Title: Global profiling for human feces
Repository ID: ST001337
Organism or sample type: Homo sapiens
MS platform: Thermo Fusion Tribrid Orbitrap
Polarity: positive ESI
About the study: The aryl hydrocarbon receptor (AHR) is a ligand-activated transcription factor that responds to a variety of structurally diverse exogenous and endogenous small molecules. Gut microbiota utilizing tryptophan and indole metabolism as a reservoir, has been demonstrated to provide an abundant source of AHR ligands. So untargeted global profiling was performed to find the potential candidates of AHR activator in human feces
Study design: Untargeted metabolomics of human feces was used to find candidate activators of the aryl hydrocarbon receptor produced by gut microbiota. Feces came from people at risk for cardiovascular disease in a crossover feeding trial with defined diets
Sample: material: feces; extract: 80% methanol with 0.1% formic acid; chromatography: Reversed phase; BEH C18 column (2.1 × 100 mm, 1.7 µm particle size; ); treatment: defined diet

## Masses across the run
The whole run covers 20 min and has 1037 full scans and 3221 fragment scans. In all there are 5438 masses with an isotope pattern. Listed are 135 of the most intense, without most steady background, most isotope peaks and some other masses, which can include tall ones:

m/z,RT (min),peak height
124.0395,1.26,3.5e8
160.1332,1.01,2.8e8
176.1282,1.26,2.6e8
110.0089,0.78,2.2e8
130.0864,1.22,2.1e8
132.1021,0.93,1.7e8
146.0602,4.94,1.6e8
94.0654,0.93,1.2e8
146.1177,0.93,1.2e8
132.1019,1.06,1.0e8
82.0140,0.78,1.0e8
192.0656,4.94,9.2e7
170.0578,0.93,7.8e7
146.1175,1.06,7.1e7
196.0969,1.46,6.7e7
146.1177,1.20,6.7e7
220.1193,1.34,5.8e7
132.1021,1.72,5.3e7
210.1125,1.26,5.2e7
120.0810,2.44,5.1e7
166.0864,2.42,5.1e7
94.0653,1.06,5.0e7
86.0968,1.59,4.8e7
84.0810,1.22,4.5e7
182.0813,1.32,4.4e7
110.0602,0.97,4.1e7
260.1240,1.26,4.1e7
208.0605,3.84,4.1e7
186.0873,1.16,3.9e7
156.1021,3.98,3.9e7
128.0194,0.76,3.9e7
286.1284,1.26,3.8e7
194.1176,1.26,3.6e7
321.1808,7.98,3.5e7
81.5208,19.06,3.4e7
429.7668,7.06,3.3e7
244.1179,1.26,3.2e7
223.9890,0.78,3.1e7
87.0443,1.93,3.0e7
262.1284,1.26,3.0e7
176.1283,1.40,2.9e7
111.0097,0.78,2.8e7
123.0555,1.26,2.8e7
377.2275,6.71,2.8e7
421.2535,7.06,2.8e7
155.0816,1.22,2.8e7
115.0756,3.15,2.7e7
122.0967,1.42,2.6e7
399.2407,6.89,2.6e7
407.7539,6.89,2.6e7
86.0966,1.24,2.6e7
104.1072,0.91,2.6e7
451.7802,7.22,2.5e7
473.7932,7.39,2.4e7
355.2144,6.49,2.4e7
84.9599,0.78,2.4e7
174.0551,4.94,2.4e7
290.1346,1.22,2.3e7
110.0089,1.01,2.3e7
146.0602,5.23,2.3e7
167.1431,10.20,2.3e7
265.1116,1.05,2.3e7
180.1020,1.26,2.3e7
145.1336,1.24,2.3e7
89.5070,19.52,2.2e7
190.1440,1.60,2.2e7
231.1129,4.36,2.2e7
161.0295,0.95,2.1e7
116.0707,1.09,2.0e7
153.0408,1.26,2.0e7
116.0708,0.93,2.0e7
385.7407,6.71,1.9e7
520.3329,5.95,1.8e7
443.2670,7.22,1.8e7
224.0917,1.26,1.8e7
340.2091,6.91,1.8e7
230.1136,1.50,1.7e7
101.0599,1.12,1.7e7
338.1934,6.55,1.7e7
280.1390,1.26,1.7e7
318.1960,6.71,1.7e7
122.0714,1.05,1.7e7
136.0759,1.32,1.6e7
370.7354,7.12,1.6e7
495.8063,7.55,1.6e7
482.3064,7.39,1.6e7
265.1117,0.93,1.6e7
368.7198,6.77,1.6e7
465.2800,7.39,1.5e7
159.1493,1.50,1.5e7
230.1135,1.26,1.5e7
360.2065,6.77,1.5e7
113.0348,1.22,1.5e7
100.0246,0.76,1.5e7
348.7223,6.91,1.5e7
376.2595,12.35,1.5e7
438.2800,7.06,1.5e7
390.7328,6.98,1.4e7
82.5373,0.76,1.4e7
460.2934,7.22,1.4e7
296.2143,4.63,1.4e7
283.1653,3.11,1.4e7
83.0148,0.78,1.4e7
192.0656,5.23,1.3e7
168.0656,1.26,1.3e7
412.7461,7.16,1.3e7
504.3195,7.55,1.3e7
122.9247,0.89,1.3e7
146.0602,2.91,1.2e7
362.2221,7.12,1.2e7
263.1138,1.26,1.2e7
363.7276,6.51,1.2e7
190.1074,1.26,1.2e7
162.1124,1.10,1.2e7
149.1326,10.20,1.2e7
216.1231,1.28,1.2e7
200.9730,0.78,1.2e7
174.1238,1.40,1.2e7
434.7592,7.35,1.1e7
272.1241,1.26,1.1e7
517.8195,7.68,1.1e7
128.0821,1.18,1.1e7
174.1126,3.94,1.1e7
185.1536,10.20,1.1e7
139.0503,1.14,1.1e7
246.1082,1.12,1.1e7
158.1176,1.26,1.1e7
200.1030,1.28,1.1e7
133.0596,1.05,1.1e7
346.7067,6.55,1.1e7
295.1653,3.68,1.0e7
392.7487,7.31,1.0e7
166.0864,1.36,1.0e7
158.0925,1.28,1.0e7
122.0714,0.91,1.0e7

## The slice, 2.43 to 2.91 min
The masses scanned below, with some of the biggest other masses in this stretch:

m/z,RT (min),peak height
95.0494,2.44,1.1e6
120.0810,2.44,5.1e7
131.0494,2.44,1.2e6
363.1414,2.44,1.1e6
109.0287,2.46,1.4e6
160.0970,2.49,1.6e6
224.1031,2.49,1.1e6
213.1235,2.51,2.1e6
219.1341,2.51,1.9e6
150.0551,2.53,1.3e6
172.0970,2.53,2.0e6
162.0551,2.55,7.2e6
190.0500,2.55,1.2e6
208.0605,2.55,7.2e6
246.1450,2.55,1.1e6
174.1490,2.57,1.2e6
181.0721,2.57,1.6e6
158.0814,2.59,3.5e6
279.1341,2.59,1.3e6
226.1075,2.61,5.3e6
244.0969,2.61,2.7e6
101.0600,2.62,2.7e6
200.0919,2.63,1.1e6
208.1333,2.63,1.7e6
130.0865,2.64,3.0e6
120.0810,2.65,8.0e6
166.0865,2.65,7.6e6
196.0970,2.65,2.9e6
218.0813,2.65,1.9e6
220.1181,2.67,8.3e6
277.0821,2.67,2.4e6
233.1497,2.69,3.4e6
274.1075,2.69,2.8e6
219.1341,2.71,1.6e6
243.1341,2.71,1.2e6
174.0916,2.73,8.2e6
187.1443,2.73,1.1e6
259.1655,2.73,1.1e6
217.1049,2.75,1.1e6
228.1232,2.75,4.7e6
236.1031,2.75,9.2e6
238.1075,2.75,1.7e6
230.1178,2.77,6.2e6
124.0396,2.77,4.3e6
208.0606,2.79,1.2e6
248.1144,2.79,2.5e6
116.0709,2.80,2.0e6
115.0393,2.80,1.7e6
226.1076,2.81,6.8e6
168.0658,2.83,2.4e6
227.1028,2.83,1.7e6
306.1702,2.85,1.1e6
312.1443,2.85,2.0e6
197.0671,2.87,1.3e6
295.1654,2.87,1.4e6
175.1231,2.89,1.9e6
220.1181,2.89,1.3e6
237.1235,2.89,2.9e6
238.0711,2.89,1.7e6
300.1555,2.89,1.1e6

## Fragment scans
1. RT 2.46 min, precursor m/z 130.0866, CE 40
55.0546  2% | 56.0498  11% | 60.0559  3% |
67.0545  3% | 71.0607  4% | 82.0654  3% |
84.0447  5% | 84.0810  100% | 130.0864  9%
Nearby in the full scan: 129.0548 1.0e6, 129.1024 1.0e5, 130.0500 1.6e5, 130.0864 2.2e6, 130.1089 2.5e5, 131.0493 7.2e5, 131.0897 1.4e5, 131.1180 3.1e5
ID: C6H12NO2+; most likely C6H11NO2 as [M+H]+. No structure assigned. Confidence 0.99. Class: Carboxylic acids and derivatives.
Fragment ions: 56.0498 = C3H6N+; 84.0447 = C4H6NO+; 84.0810 = C5H10N+; 130.0864 = C6H12NO2+ precursor
Candidates for C6H11NO2 [M+H]+, with the chance of each: Pipecolic acid, O=C(O)C1CCCCN1 (38%); cycloleucine, NC1(C(=O)O)CCCC1 (4%); N-Methyl-L-proline, CN1CCCC1C(=O)O (4%); other (54%)

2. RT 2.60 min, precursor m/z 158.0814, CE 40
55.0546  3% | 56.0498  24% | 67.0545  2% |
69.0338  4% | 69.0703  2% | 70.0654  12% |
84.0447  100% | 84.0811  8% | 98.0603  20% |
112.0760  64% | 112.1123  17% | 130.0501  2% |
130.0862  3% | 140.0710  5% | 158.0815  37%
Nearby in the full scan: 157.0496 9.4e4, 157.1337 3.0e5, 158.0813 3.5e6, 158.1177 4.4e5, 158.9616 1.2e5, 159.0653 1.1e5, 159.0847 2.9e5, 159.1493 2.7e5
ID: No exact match. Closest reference: 1-Methylpiperidine-2-carboxylic acid, CN1CCCCC1C(=O)O ([M+H]+ 144.1019), shifted by +13.9793 (+O -H2). That gives C7H11NO3 ([M+H]+). The link is tentative.
Fragment ions: 55.0546 = C4H7+; 56.0498 = C3H6N+; 67.0545 = C5H7+; 69.0338 = C4H5O+; 69.0703 = C5H9+; 70.0654 = C4H8N+; 84.0447 = C4H6NO+; 84.0811 = C5H10N+; 98.0603 = C5H8NO+; 112.0760 = C6H10NO+; 158.0815 = C7H12NO3+ precursor

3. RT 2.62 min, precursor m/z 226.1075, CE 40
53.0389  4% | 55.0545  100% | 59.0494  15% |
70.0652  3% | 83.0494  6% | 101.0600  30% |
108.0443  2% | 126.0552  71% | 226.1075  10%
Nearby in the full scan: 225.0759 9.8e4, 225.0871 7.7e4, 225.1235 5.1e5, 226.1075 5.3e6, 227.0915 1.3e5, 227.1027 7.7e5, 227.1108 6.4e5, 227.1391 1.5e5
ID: The ion is C11H16NO4+. Confidence 0.99.
Fragment ions: 55.0545 = C4H7+; 59.0494 = C3H7O+; 83.0494 = C5H7O+; 101.0600 = C5H9O2+; 126.0552 = C6H8NO2+; 226.1075 = C11H16NO4+ precursor

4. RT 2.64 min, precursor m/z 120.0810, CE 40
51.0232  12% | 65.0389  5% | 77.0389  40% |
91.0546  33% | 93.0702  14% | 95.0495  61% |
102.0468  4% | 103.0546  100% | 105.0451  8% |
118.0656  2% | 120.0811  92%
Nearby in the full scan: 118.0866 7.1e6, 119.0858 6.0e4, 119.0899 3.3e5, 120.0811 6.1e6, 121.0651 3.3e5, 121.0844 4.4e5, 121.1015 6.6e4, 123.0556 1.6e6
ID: The ion is C8H10N+. May be an in-source fragment. Confidence 1.00.
Fragment ions: 51.0232 = C4H3+; 65.0389 = C5H5+; 77.0389 = C6H5+; 91.0546 = C7H7+; 93.0702 = C7H9+; 103.0546 = C8H7+; 120.0811 = C8H10N+ precursor

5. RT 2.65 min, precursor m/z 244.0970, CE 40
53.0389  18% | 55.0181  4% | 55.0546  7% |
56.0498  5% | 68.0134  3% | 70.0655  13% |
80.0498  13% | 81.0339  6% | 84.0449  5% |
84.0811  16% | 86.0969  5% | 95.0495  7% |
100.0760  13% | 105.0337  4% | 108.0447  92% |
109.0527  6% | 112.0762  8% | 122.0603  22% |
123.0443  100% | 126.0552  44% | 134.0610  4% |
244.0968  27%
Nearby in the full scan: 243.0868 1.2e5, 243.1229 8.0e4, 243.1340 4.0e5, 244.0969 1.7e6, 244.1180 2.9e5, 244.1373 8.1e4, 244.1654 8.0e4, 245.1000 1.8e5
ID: C14H14NO3+; most likely C14H13NO3 as [M+H]+. No structure assigned. Confidence 0.78.
Fragment ions: 53.0389 = C4H5+; 55.0546 = C4H7+; 56.0498 = C3H6N+; 70.0655 = C4H8N+; 80.0498 = C5H6N+; 81.0339 = C5H5O+; 84.0449 = C4H6NO+; 95.0495 = C6H7O+; 108.0447 = C6H6NO+; 112.0762 = C6H10NO+; 122.0603 = C7H8NO+; 123.0443 = C7H7O2+; 126.0552 = C6H8NO2+; 134.0610 = C8H8NO+; 244.0968 = C14H14NO3+ precursor

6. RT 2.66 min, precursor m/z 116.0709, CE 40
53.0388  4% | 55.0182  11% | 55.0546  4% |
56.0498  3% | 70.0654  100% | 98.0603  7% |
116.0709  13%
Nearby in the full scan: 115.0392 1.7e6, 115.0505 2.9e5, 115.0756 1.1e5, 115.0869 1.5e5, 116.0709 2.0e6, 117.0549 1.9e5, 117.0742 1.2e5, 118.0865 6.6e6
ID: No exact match. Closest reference: 5-aminolevulinic acid, NCC(=O)CCC(=O)O ([M+H]+ 132.0655), shifted by -15.9949 (-O). Likely C5H9NO2, observed as [M+H]+. Suggests one oxygen fewer (a deoxy form). The link is tentative.
Fragment ions: 53.0388 = C4H5+; 55.0182 = C3H3O+; 55.0546 = C4H7+; 56.0498 = C3H6N+; 70.0654 = C4H8N+; 98.0603 = C5H8NO+; 116.0709 = C5H10NO2+ precursor

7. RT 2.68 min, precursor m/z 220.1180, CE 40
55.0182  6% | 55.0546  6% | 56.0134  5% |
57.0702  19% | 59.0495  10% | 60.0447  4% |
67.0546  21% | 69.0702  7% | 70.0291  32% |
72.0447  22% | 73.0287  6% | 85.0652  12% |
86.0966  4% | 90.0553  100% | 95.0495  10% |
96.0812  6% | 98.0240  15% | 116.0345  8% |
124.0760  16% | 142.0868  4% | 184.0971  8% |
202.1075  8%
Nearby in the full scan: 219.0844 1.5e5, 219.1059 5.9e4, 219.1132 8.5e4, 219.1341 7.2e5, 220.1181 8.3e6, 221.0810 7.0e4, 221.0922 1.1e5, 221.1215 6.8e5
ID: C9H17NO5, seen as [M+H]+. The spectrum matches pantothenic acid, CC(C)(CO)C(O)C(=O)NCCC(=O)O (MSI level 2).
Fragment ions: 55.0182 = C3H3O+; 55.0546 = C4H7+; 56.0134 = C2H2NO+; 57.0702 = C4H9+; 59.0495 = C3H7O+; 60.0447 = C2H6NO+; 67.0546 = C5H7+; 69.0702 = C5H9+; 70.0291 = C3H4NO+; 72.0447 = C3H6NO+; 73.0287 = C3H5O2+; 85.0652 = C5H9O+; 86.0966 = C5H12N+; 90.0553 = C3H8NO2+; 95.0495 = C6H7O+; 96.0812 = C6H10N+; 98.0240 = C4H4NO2+; 116.0345 = C4H6NO3+ (piece *C(=O)NCCC(=O)O); 124.0760 = C7H10NO+; 142.0868 = C7H12NO2+; 184.0971 = C9H14NO3+; 202.1075 = C9H16NO4+

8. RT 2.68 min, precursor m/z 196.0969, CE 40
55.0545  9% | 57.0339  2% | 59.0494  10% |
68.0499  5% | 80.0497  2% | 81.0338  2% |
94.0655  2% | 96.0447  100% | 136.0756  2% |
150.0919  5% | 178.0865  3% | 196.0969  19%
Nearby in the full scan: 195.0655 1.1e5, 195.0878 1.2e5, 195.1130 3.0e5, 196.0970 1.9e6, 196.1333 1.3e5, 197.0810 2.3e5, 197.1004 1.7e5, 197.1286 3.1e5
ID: The ion is C10H14NO3+. Confidence 0.99.
Fragment ions: 55.0545 = C4H7+; 59.0494 = C3H7O+; 68.0499 = C4H6N+; 96.0447 = C5H6NO+; 150.0919 = C9H12NO+; 196.0969 = C10H14NO3+ precursor
Candidates for C10H13NO3 [M+H]+, with the chance of each: 5-(4-oxo-1-pyridinyl)pentanoic acid, O=C(O)CCCCn1ccc(=O)cc1 (18%); 5-(2-oxo-1-pyridinyl)pentanoic acid, O=C(O)CCCCn1ccccc1=O (4%); other (78%)

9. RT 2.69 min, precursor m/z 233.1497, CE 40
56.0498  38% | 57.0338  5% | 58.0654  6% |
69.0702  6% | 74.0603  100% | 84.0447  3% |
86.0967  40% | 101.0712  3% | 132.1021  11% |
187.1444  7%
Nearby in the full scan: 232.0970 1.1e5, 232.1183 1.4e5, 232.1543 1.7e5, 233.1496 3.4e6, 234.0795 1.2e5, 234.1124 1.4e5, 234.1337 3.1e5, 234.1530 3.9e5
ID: C10H21N2O4+; most likely C10H20N2O4 as [M+H]+. No structure assigned. Confidence 0.99.
Fragment ions: 56.0498 = C3H6N+; 57.0338 = C3H5O+; 58.0654 = C3H8N+; 69.0702 = C5H9+; 74.0603 = C3H8NO+; 86.0967 = C5H12N+; 132.1021 = C6H14NO2+; 187.1444 = C9H19N2O2+

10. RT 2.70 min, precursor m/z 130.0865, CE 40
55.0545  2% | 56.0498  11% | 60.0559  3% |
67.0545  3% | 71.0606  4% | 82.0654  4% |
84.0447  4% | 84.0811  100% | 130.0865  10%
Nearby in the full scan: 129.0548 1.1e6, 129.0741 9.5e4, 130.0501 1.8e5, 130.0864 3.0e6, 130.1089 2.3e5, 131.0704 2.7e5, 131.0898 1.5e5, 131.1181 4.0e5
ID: C6H12NO2+; most likely C6H11NO2 as [M+H]+. No structure assigned. Confidence 0.99. Class: Carboxylic acids and derivatives.
Fragment ions: 56.0498 = C3H6N+; 84.0811 = C5H10N+; 130.0865 = C6H12NO2+ precursor
Candidates for C6H11NO2 [M+H]+, with the chance of each: Pipecolic acid, O=C(O)C1CCCCN1 (38%); cycloleucine, NC1(C(=O)O)CCCC1 (4%); N-Methyl-L-proline, CN1CCCC1C(=O)O (4%); other (54%)

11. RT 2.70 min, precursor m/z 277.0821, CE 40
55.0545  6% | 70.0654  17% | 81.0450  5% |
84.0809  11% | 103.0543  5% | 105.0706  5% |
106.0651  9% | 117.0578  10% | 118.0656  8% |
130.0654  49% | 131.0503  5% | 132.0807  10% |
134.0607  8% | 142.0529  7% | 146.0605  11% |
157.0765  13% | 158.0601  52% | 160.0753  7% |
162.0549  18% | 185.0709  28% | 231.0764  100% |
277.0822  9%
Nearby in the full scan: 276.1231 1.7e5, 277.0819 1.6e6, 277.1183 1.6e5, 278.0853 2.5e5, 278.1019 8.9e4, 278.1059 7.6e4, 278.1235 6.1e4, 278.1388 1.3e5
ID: Best formula C13H12N2O5 as [M+H]+; not identified further.
Fragment ions: 55.0545 = C4H7+; 70.0654 = C4H8N+; 81.0450 = C4H5N2+; 103.0543 = C8H7+; 105.0706 = C8H9+; 106.0651 = C7H8N+; 117.0578 = C8H7N+•; 118.0656 = C8H8N+; 130.0654 = C9H8N+; 131.0503 = C9H7O+; 132.0807 = C9H10N+; 134.0607 = C8H8NO+; 146.0605 = C9H8NO+; 157.0765 = C10H9N2+; 158.0601 = C10H8NO+; 160.0753 = C10H10NO+; 162.0549 = C9H8NO2+; 185.0709 = C11H9N2O+; 231.0764 = C12H11N2O3+; 277.0822 = C13H13N2O5+ precursor

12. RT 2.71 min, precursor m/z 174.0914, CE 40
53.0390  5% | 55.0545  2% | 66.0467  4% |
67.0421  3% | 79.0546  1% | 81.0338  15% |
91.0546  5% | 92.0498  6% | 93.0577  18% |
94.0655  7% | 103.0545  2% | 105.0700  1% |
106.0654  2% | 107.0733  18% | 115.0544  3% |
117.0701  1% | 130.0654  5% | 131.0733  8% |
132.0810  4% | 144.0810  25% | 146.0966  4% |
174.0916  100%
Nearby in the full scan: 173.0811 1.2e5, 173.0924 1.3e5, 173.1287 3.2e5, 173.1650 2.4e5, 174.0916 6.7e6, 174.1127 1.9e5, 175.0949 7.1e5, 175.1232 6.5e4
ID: The ion is C11H12NO+. Confidence 0.99.
Fragment ions: 53.0390 = C4H5+; 55.0545 = C4H7+; 79.0546 = C6H7+; 81.0338 = C5H5O+; 91.0546 = C7H7+; 92.0498 = C6H6N+; 93.0577 = C6H7N+•; 94.0655 = C6H8N+; 103.0545 = C8H7+; 105.0700 = C8H9+; 106.0654 = C7H8N+; 107.0733 = C7H9N+•; 115.0544 = C9H7+; 117.0701 = C9H9+; 130.0654 = C9H8N+; 131.0733 = C9H9N+•; 132.0810 = C9H10N+; 144.0810 = C10H10N+; 146.0966 = C10H12N+; 174.0916 = C11H12NO+ precursor
Candidates, with the chance of each: C[n+]1cccc(Cc2ccco2)c1 as [M]+ (in silico) (6%); 5-(furan-2-ylmethyl)-2-methylpyridine, Cc1ccc(Cc2ccco2)cn1 as [M+H]+ (4%); other (90%)

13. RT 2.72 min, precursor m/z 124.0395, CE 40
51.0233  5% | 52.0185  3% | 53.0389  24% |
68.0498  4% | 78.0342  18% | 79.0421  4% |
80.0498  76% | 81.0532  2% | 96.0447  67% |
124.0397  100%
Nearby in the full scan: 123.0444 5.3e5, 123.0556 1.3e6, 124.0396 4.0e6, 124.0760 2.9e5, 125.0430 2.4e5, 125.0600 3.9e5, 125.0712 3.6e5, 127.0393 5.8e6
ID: Putatively nicotinic acid (C6H5NO2, [M+H]+): O=C(O)c1cccnc1 Ambiguous: Isonicotinic acid (O=C(O)c1ccncc1) fits too.
Fragment ions: 52.0185 = C3H2N+; 53.0389 = C4H5+; 68.0498 = C4H6N+; 78.0342 = C5H4N+; 80.0498 = C5H6N+; 96.0447 = C5H6NO+; 124.0397 = C6H6NO2+ precursor

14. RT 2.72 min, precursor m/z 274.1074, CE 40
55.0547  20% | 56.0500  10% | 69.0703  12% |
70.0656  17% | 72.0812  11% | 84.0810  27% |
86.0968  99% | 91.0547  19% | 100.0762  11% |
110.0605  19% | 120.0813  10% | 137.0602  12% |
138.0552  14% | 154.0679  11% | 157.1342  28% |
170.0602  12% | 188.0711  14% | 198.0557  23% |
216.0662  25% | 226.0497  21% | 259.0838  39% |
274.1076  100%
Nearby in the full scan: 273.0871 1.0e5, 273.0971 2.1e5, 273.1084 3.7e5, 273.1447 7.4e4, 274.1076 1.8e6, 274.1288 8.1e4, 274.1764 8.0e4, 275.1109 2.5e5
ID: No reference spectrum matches. Candidate ion formulas, none certain: C15H16NO4+ 0.88. The first would be C15H15NO4 as [M+H]+. Assuming C15H16NO4+: fragment formulas: 226.0497 C13H8NO3+, 216.0662 C12H10NO3+, 198.0557 C12H8NO2+, 188.0711 C11H10NO2+, 170.0602 C11H8NO+, 138.0552 C7H8NO2+, 137.0602 C8H9O2+, 120.0813 C8H10N+, 110.0605 C6H8NO+, 100.0762 C5H10NO+, 91.0547 C7H7+, 84.0810 C5H10N+, 72.0812 C4H10N+, 70.0656 C4H8N+, 69.0703 C5H9+, 56.0500 C3H6N+, 55.0547 C4H7+.

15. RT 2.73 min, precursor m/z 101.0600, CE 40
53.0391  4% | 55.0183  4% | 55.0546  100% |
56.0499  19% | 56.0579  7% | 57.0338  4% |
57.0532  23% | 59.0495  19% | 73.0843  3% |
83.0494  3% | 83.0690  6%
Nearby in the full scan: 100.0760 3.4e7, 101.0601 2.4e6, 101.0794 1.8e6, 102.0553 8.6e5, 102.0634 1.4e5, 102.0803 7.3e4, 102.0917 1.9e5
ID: C5H9O2+; most likely C5H8O2 as [M+H]+. No structure assigned. Confidence 0.98.
Fragment ions: 53.0391 = C4H5+; 55.0546 = C4H7+; 59.0495 = C3H7O+
Candidates for C5H8O2 [M+H]+, with the chance of each: 5-valerolactone, O=C1CCCCO1 (22%); Gamma-Valerolactone, CC1CCC(=O)O1 (5%); other (73%)

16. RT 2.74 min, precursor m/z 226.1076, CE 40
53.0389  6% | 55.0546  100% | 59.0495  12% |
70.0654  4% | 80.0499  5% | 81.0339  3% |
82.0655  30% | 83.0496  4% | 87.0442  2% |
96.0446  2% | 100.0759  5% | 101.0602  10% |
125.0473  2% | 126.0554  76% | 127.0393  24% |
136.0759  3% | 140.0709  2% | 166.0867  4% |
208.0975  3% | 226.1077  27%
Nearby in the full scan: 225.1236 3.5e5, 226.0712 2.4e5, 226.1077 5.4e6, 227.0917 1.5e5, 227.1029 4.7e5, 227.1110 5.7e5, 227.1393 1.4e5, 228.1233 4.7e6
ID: The ion is C11H16NO4+. Confidence 0.99.
Fragment ions: 53.0389 = C4H5+; 55.0546 = C4H7+; 59.0495 = C3H7O+; 70.0654 = C4H8N+; 80.0499 = C5H6N+; 82.0655 = C5H8N+; 100.0759 = C5H10NO+; 101.0602 = C5H9O2+; 126.0554 = C6H8NO2+; 127.0393 = C6H7O3+; 166.0867 = C9H12NO2+; 226.1077 = C11H16NO4+ precursor

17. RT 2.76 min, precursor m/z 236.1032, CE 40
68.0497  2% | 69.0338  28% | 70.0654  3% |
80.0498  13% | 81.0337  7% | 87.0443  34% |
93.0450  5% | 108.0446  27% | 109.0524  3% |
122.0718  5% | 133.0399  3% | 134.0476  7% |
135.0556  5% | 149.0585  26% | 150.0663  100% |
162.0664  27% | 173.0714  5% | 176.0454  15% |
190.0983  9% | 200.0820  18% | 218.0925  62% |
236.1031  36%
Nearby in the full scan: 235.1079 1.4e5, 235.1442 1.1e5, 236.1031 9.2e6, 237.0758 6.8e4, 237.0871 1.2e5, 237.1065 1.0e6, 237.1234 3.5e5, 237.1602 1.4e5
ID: C11H14N3O3+; most likely C11H13N3O3 as [M+H]+. No structure assigned. Confidence 0.94.
Fragment ions: 69.0338 = C4H5O+; 80.0498 = C5H6N+; 81.0337 = C5H5O+; 87.0443 = C4H7O2+; 93.0450 = C5H5N2+; 108.0446 = C6H6NO+; 122.0718 = C6H8N3+; 135.0556 = C7H7N2O+; 149.0585 = C7H7N3O+•; 150.0663 = C7H8N3O+; 162.0664 = C8H8N3O+; 173.0714 = C10H9N2O+; 176.0454 = C8H6N3O2+; 190.0983 = C10H12N3O+; 200.0820 = C11H10N3O+; 218.0925 = C11H12N3O2+; 236.1031 = C11H14N3O3+ precursor
Candidates for C11H13N3O3 [M+H]+, with the chance of each: O=C(O)CCCNc1nc2ccc(O)cc2[nH]1 (in silico) (18%); other (82%)

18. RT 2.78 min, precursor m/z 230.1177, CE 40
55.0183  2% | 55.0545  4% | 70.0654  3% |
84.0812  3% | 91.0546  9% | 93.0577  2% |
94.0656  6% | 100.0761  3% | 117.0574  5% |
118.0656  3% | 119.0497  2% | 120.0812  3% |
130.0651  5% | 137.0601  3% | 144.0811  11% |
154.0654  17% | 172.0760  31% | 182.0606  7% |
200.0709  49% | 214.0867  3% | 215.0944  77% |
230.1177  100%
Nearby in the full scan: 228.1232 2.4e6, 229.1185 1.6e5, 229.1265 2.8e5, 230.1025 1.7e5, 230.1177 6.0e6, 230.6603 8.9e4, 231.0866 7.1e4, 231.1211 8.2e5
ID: The ion is C14H16NO2+. Confidence 1.00.
Fragment ions: 55.0545 = C4H7+; 84.0812 = C5H10N+; 91.0546 = C7H7+; 94.0656 = C6H8N+; 120.0812 = C8H10N+; 130.0651 = C9H8N+; 137.0601 = C8H9O2+; 144.0811 = C10H10N+; 154.0654 = C11H8N+; 172.0760 = C11H10NO+; 182.0606 = C12H8NO+; 200.0709 = C12H10NO2+; 215.0944 = C13H13NO2+•; 230.1177 = C14H16NO2+ precursor

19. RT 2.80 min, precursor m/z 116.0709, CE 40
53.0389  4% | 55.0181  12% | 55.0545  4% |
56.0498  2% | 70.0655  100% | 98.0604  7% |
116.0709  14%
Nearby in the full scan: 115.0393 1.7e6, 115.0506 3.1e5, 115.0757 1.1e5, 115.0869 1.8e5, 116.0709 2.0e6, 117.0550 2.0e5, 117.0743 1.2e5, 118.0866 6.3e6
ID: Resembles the [M+H]+ spectrum of 5-aminolevulinic acid (NCC(=O)CCC(=O)O, m/z 132.0655); the precursor differs by -O. Ion C5H10NO2+, neutral C5H9NO2. Most simply one oxygen fewer (a deoxy form), position undetermined. The formula is firmer than the structure.
Fragment ions: 53.0389 = C4H5+; 55.0181 = C3H3O+; 55.0545 = C4H7+; 56.0498 = C3H6N+; 70.0655 = C4H8N+; 98.0604 = C5H8NO+; 116.0709 = C5H10NO2+ precursor

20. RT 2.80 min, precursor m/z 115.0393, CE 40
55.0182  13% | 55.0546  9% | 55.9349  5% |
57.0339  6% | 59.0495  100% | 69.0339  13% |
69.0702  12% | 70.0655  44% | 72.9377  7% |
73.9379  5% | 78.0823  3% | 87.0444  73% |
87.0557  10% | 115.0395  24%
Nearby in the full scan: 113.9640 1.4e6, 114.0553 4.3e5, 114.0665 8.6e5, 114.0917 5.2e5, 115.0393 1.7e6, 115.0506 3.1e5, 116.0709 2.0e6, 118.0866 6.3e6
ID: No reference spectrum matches. No confident formula. Mass differences fit CO to 87.0444, CH2O2 to 69.0339, C2H4O2 to 55.0182.

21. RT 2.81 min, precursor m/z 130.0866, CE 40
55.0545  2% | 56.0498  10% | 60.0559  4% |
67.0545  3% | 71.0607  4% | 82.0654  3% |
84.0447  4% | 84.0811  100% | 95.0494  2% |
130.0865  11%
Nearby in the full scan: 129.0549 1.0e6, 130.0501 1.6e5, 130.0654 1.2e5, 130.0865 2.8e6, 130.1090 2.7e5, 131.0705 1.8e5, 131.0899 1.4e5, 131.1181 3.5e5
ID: C6H12NO2+; most likely C6H11NO2 as [M+H]+. No structure assigned. Confidence 0.99.
Fragment ions: 56.0498 = C3H6N+; 84.0447 = C4H6NO+; 84.0811 = C5H10N+; 130.0865 = C6H12NO2+ precursor
Candidates for C6H11NO2 [M+H]+, with the chance of each: Pipecolic acid, O=C(O)C1CCCCN1 (38%); cycloleucine, NC1(C(=O)O)CCCC1 (4%); N-Methyl-L-proline, CN1CCCC1C(=O)O (4%); other (54%)

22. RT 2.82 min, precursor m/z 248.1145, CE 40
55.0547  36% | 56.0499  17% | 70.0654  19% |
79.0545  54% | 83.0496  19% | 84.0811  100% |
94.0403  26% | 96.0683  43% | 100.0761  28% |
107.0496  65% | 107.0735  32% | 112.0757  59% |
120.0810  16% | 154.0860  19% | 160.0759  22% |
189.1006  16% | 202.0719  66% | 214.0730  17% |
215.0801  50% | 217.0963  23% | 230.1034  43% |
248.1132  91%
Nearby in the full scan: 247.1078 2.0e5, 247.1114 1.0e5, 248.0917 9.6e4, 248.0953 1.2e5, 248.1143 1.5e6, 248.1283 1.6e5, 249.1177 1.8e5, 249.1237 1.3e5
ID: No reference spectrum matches. No confident formula. Mass differences fit H2O to 230.1034, C2H6O to 202.0719.

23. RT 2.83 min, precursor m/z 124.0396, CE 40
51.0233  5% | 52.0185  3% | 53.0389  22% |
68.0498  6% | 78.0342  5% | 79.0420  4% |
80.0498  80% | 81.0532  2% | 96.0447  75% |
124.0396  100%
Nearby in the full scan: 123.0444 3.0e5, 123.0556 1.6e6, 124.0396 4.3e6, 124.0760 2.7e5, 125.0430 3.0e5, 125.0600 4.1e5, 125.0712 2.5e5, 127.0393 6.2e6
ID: Neutral formula C6H5NO2 ([M+H]+); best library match nicotinic acid, SMILES O=C(O)c1cccnc1. The isomer Isonicotinic acid (O=C(O)c1ccncc1) fits about as well.
Fragment ions: 52.0185 = C3H2N+; 53.0389 = C4H5+; 68.0498 = C4H6N+; 78.0342 = C5H4N+; 80.0498 = C5H6N+; 96.0447 = C5H6NO+; 124.0396 = C6H6NO2+ precursor

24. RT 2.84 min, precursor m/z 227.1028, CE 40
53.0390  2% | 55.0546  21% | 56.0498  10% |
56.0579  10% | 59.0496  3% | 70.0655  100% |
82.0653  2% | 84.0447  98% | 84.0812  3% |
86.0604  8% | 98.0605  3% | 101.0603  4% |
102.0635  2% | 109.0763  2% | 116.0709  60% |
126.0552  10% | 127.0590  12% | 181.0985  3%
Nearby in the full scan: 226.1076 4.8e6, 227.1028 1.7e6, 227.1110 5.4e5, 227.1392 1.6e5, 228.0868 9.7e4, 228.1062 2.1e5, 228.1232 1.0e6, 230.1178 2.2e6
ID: [M+H]+ of C10H14N2O4. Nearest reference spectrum PyroGlu-Pro, O=C1CCC(C(=O)N2CCCC2C(=O)O)N1; the fit is partial, so an isomer is as likely.
Fragment ions: 56.0498 = C3H6N+; 70.0655 = C4H8N+; 84.0447 = C4H6NO+; 84.0812 = C5H10N+; 116.0709 = C5H10NO2+; 181.0985 = C9H13N2O2+

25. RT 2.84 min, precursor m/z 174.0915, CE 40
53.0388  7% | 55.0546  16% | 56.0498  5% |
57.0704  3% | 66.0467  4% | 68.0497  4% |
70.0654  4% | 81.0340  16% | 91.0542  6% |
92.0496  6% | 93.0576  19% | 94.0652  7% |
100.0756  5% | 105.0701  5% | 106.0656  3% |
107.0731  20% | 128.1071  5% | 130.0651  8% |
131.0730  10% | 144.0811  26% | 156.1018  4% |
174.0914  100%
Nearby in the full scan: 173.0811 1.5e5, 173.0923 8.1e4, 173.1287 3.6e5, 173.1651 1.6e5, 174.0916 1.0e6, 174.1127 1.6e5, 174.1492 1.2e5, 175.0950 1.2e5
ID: The ion is C11H12NO+. Confidence 0.94.
Fragment ions: 53.0388 = C4H5+; 55.0546 = C4H7+; 56.0498 = C3H6N+; 68.0497 = C4H6N+; 70.0654 = C4H8N+; 81.0340 = C5H5O+; 91.0542 = C7H7+; 92.0496 = C6H6N+; 93.0576 = C6H7N+•; 94.0652 = C6H8N+; 105.0701 = C8H9+; 106.0656 = C7H8N+; 107.0731 = C7H9N+•; 130.0651 = C9H8N+; 131.0730 = C9H9N+•; 144.0811 = C10H10N+; 174.0914 = C11H12NO+ precursor

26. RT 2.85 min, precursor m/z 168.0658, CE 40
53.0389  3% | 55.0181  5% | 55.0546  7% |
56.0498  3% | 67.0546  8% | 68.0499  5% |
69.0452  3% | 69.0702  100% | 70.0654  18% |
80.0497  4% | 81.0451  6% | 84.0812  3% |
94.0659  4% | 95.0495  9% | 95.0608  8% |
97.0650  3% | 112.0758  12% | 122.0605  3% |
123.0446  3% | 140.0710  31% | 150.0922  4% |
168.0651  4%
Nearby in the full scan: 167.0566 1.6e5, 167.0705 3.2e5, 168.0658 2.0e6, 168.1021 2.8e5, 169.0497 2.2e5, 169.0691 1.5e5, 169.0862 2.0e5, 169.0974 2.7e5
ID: The ion is C8H10NO3+. Confidence 0.99.
Fragment ions: 55.0181 = C3H3O+; 55.0546 = C4H7+; 67.0546 = C5H7+; 68.0499 = C4H6N+; 69.0702 = C5H9+; 70.0654 = C4H8N+; 80.0497 = C5H6N+; 94.0659 = C6H8N+; 95.0495 = C6H7O+; 112.0758 = C6H10NO+; 140.0710 = C7H10NO2+; 168.0651 = C8H10NO3+ precursor

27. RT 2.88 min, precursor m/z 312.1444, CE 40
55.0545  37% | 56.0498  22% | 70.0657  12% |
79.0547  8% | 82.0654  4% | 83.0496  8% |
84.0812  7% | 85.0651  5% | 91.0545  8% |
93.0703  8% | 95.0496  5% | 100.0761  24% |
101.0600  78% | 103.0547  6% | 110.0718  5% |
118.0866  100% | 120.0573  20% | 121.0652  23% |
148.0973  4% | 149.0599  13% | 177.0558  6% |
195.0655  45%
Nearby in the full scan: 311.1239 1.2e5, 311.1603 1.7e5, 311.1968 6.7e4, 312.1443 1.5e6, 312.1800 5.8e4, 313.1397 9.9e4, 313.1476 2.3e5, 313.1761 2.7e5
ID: Best ion formula, uncertain: C15H22NO6+. Confidence 0.66.
Fragment ions: 55.0545 = C4H7+; 56.0498 = C3H6N+; 70.0657 = C4H8N+; 79.0547 = C6H7+; 82.0654 = C5H8N+; 83.0496 = C5H7O+; 84.0812 = C5H10N+; 85.0651 = C5H9O+; 91.0545 = C7H7+; 93.0703 = C7H9+; 95.0496 = C6H7O+; 100.0761 = C5H10NO+; 101.0600 = C5H9O2+; 103.0547 = C8H7+; 118.0866 = C5H12NO2+; 120.0573 = C8H8O+•; 121.0652 = C8H9O+; 148.0973 = C6H14NO3+; 149.0599 = C9H9O2+; 177.0558 = C10H9O3+; 195.0655 = C10H11O4+

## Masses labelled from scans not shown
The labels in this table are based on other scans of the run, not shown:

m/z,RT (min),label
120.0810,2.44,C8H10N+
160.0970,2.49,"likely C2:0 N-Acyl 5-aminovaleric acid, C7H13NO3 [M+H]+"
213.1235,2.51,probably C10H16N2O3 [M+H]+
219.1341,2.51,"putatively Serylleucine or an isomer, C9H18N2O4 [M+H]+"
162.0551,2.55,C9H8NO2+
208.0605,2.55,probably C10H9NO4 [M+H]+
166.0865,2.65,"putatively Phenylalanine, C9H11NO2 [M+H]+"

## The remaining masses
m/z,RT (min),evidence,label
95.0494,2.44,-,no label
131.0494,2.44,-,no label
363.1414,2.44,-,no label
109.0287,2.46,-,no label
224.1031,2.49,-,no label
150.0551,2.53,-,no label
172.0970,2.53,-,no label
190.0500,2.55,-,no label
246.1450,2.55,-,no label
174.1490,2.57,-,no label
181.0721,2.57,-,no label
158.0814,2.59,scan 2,probably C7H11NO3 [M+H]+
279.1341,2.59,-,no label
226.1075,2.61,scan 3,C11H16NO4+
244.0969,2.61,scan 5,probably C14H13NO3 [M+H]+
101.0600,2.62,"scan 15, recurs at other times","probably C5H8O2 [M+H]+ (perhaps background, or a peak's tail)"
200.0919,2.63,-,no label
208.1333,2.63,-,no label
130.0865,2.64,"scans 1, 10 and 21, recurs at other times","probably C6H11NO2 [M+H]+ (perhaps background, or a peak's tail)"
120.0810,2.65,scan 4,C8H10N+
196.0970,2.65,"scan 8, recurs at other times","C10H14NO3+ (perhaps background, or a peak's tail)"
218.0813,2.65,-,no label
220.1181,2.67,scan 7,"putatively pantothenic acid, C9H17NO5 [M+H]+"
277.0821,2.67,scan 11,probably C13H12N2O5 [M+H]+
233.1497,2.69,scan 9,probably C10H20N2O4 [M+H]+
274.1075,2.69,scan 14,no label
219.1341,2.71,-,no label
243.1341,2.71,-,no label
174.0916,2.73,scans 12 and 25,C11H12NO+
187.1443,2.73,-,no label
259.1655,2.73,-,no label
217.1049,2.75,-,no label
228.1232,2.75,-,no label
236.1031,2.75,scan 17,probably C11H13N3O3 [M+H]+
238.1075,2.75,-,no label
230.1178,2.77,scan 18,C14H16NO2+
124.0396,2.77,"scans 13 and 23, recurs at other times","putatively nicotinic acid or an isomer, C6H5NO2 [M+H]+ (perhaps background, or a peak's tail)"
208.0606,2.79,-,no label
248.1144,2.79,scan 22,no label
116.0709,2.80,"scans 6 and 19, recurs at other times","probably C5H9NO2 [M+H]+ (perhaps background, or a peak's tail)"
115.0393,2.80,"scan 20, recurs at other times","no label (perhaps background, or a peak's tail)"
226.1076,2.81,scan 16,C11H16NO4+
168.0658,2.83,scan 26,C8H10NO3+
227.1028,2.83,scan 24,"tentatively PyroGlu-Pro or an isomer, C10H14N2O4 [M+H]+"
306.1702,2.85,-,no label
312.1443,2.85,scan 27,tentatively C15H22NO6+
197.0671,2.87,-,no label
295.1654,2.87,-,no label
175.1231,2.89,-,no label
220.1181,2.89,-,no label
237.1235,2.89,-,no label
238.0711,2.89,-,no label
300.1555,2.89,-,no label